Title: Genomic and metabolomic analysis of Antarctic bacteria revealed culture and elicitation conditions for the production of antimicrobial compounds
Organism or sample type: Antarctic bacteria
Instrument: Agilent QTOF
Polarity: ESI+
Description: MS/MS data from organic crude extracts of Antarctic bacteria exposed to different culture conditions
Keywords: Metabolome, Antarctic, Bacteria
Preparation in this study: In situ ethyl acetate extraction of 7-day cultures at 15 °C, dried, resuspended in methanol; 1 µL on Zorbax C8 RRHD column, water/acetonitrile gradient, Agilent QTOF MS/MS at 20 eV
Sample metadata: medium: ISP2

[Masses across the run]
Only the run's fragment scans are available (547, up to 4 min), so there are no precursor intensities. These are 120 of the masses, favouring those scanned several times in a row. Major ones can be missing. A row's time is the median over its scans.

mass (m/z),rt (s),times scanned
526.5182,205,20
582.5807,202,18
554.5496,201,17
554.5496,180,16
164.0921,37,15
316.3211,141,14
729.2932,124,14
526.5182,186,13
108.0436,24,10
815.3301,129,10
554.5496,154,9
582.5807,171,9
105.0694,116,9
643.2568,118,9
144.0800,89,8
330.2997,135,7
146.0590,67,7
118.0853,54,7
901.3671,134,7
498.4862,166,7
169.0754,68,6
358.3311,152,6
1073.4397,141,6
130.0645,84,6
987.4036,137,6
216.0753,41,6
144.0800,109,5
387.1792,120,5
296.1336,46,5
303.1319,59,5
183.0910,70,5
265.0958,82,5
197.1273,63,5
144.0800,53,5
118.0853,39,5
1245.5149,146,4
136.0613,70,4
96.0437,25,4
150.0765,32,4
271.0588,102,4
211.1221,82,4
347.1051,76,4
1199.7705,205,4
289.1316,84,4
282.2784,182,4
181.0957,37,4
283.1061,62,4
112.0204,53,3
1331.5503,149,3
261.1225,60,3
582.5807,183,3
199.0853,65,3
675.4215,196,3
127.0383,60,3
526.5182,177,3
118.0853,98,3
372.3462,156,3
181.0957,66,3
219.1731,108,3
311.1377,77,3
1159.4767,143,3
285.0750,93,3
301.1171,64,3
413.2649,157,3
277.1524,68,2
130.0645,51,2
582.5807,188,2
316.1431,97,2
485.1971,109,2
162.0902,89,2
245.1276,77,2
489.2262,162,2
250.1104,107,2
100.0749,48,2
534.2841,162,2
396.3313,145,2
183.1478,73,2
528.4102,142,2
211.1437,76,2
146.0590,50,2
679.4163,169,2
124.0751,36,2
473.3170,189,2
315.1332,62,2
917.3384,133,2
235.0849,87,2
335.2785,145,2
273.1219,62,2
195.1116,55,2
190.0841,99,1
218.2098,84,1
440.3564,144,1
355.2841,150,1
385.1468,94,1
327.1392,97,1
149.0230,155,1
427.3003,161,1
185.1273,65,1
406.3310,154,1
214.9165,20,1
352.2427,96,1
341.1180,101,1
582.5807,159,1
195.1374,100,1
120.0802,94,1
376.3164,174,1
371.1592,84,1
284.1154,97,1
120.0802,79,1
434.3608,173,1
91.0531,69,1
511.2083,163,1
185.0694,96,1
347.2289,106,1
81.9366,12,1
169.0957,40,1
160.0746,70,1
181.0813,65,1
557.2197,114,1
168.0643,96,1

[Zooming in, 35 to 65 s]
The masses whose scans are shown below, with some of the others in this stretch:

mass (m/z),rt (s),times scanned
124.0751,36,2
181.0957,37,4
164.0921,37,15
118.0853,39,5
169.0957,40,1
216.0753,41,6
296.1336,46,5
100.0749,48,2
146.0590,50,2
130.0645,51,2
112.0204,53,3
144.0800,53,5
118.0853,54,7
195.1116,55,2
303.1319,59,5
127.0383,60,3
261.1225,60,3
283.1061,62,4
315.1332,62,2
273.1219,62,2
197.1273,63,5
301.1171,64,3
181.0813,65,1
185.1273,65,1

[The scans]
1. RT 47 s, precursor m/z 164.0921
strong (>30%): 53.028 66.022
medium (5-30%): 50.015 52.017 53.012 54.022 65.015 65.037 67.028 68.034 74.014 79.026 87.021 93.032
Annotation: [M+H]+ of C7H9N5, probably 6-dimethylaminopurine, CN(C)c1ncnc2nc[nH]c12.
Ranked candidates for C7H9N5 [M+H]+:
  6-dimethylaminopurine, CN(C)c1ncnc2nc[nH]c12, p=0.85
  none of these, p=0.15
Peak assignments:
  m/z 65.015 C3HN2+
  m/z 53.012 C2HN2+
  m/z 52.017 C3H2N+

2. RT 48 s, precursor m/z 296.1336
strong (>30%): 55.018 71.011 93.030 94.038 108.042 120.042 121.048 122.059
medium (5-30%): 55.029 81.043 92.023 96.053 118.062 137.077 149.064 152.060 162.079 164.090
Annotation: [M+H]+ of C12H17N5O4, probably N6,N6-Dimethyladenosine, CN(C)c1ncnc2c1ncn2C1OC(CO)C(O)C1O.
Ranked candidates for C12H17N5O4 [M+H]+:
  N6,N6-Dimethyladenosine, CN(C)c1ncnc2c1ncn2C1OC(CO)C(O)C1O, p=0.75
  none of these, p=0.25
Peak assignments:
  m/z 122.059 C7H8NO+
  m/z 118.062 C3H8N3O2+
  m/z 92.023 C4H2N3+
  m/z 81.043 C4H5N2+
  m/z 55.029 C2H3N2+
  m/z 55.018 C3H3O+

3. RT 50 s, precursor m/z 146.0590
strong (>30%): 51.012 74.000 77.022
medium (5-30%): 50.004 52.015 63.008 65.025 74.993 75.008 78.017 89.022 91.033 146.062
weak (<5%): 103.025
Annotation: Tentative composition C9H8NO+. Some main peaks are unassigned, so the spectrum may be mixed.

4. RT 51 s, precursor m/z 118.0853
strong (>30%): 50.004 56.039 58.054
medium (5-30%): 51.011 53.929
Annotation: The ion is C5H12NO2+. This scan alone may not settle the call. Some main peaks are unassigned, so the spectrum may be mixed.

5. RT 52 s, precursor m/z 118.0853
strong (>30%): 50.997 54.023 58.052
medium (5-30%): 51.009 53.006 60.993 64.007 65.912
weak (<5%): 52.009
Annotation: Tentative composition C5H12NO2+. Some main peaks are unassigned, so the spectrum may be mixed.

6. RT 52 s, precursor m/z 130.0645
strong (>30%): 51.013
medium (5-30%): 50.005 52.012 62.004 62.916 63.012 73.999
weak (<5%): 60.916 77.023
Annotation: Tentative composition C9H8N+. Some main peaks are unassigned, so the spectrum may be mixed.

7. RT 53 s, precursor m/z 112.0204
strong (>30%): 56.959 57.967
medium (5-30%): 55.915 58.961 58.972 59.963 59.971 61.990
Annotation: Reads as inorganic or metal-containing ion. This scan alone may not settle the call.

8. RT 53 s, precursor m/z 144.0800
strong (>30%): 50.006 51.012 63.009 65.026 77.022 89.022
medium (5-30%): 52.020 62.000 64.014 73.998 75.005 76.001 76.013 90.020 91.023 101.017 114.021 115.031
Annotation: The ion is C10H10N+. This scan alone may not settle the call. Some main peaks are unassigned, so the spectrum may be mixed.

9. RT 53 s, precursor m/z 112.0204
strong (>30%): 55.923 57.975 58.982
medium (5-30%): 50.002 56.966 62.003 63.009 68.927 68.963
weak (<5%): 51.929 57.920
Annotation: Reads as inorganic or metal-containing ion. This scan alone may not settle the call.

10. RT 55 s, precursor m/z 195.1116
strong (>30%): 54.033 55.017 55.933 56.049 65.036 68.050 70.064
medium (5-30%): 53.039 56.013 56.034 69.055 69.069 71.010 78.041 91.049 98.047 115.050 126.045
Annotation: The ion is C10H15N2O2+. This scan alone may not settle the call.
Ranked candidates for C10H14N2O2 [M+H]+:
  O=C1C2CCCN2C(=O)C2CCCN12, p=0.21
  none of these, p=0.79
Peak assignments:
  m/z 115.050 C4H7N2O2+
  m/z 91.049 C2H7N2O2+
  m/z 70.064 C4H8N+
  m/z 69.069 C5H9+
  m/z 68.050 C4H6N+
  m/z 56.049 C3H6N+
  m/z 56.013 C2H2NO+
  m/z 55.017 C3H3O+
  m/z 54.033 C3H4N+
  m/z 53.039 C4H5+

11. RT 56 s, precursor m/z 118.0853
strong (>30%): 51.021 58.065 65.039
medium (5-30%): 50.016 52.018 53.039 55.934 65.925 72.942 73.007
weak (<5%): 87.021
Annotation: Tentative composition C5H12NO2+.
Peak assignments:
  m/z 65.039 C5H5+
  m/z 58.065 C3H8N+
  m/z 53.039 C4H5+
  m/z 52.018 C3H2N+
  m/z 51.021 C4H3+

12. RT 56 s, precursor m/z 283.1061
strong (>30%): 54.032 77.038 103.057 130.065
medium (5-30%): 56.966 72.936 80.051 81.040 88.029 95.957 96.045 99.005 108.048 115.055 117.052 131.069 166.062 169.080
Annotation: Tentative composition C16H15N2O3+.
Peak assignments:
  m/z 130.065 C9H8N+
  m/z 115.055 C9H7+
  m/z 96.045 C5H6NO+
  m/z 80.051 C5H6N+
  m/z 77.038 C6H5+
  m/z 54.032 C3H4N+

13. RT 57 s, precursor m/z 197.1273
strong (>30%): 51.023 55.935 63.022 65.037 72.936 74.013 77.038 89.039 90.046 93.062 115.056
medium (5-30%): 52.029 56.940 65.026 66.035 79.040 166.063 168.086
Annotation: C10H17N2O2+; most likely C10H16N2O2 as [M+H]+. No structure assigned. This scan alone may not settle the call.
Peak assignments:
  m/z 89.039 C7H5+
  m/z 77.038 C6H5+
  m/z 65.037 C5H5+
  m/z 63.022 C5H3+
  m/z 51.023 C4H3+

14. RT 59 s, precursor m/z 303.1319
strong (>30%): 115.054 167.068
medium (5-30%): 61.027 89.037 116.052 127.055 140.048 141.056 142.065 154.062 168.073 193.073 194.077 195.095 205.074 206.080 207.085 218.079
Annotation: Fragments with one fitting formula: 142.065 C10H8N+, 115.054 C9H7+, 61.027 C2H5O2+.

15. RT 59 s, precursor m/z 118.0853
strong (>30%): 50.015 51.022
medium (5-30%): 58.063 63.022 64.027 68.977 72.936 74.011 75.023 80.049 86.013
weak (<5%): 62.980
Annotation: Tentative composition C5H12NO2+. This scan alone may not settle the call.
Peak assignments:
  m/z 51.022 C4H3+

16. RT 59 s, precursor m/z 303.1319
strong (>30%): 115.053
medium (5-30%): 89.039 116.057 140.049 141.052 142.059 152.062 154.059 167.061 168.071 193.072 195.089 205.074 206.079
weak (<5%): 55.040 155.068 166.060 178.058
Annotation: Fragments with one fitting formula: 142.059 C5H8N3O2+, 89.039 C7H5+.

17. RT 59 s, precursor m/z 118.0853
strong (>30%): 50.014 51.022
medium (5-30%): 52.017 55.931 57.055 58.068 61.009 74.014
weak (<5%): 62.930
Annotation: Tentative composition C5H12NO2+. This scan alone may not settle the call.
Peak assignments:
  m/z 52.017 C3H2N+
  m/z 51.022 C4H3+

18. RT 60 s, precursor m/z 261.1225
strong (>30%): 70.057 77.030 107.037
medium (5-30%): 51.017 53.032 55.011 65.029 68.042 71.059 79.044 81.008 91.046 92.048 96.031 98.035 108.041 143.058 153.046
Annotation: The ion is C14H17N2O3+. This scan alone may not settle the call. Some main peaks are unassigned, so the spectrum may be mixed.

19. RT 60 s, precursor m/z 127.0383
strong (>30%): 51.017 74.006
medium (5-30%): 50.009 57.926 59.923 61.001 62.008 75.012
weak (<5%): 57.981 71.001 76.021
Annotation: Tentative composition C6H7O3+. Some main peaks are unassigned, so the spectrum may be mixed.

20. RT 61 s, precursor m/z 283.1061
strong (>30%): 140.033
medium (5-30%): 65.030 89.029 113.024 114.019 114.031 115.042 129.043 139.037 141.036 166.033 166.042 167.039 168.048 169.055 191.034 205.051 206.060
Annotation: C16H15N2O3+; most likely C16H14N2O3 as [M+H]+. No structure assigned. Likely class: Harmala alkaloids. This scan alone may not settle the call.
Peak assignments:
  m/z 206.060 C14H8NO+
  m/z 140.033 C6H6NO3+
  m/z 139.037 C7H7O3+
  m/z 129.043 C8H5N2+
  m/z 114.019 C4H4NO3+
  m/z 113.024 C5H5O3+

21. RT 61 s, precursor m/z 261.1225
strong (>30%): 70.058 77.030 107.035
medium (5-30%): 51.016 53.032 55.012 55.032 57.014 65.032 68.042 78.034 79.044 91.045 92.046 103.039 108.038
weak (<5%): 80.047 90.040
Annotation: Tentative composition C14H17N2O3+. This scan alone may not settle the call. Some main peaks are unassigned, so the spectrum may be mixed.

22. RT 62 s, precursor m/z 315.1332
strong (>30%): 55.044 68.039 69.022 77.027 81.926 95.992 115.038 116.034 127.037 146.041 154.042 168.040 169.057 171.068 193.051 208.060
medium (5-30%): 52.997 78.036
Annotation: Tentative composition C17H19N2O4+. This scan alone may not settle the call.
Peak assignments:
  m/z 208.060 C10H10NO4+
  m/z 116.034 C4H6NO3+
  m/z 115.038 C5H7O3+

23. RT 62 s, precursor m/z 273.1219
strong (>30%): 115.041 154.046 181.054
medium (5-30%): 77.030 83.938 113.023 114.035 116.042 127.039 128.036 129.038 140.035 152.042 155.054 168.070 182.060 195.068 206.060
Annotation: The ion is C15H17N2O3+. This scan alone may not settle the call.

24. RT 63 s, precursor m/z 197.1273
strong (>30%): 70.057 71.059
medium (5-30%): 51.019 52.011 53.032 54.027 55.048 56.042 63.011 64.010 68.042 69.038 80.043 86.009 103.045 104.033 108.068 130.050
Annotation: Tentative composition C10H17N2O2+. This scan alone may not settle the call. Some main peaks are unassigned, so the spectrum may be mixed.

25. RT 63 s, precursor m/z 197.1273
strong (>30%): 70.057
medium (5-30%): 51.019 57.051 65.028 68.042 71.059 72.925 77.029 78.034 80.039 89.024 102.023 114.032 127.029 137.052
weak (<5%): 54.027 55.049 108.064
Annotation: Tentative composition C10H17N2O2+. This scan alone may not settle the call. Some main peaks are unassigned, so the spectrum may be mixed.

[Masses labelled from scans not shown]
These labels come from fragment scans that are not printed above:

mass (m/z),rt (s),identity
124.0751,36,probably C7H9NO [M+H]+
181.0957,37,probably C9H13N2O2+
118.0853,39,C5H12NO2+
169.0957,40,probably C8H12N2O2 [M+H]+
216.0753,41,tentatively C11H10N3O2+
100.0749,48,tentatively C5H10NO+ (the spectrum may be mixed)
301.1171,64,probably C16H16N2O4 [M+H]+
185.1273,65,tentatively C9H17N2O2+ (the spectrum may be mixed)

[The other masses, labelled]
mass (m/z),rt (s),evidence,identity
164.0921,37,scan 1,"likely 6-dimethylaminopurine, C7H9N5 [M+H]+"
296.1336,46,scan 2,"likely N6,N6-Dimethyladenosine, C12H17N5O4 [M+H]+"
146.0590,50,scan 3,tentatively C9H8NO+ (the spectrum may be mixed)
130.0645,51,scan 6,tentatively C9H8N+ (the spectrum may be mixed)
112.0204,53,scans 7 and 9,probably an inorganic or metal-containing ion
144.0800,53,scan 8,probably C10H10N+ (the spectrum may be mixed)
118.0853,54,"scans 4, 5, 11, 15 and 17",probably C5H12NO2+ (the spectrum may be mixed)
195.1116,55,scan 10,probably C10H15N2O2+
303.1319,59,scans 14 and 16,not assigned
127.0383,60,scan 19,tentatively C6H7O3+ (the spectrum may be mixed)
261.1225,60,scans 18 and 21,probably C14H17N2O3+ (the spectrum may be mixed)
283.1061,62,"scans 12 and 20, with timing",probably [M+H-H2O]+ of the molecule that gives 301.1171 (C16H16N2O4)
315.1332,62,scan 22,tentatively C17H19N2O4+
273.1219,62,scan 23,probably C15H17N2O3+
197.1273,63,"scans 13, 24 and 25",probably C10H16N2O2 [M+H]+
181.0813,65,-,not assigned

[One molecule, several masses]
- At 64 s, 2 masses probably come from one molecule, C16H16N2O4: 301.1171 [M+H]+ and 283.1061 [M+H-H2O]+.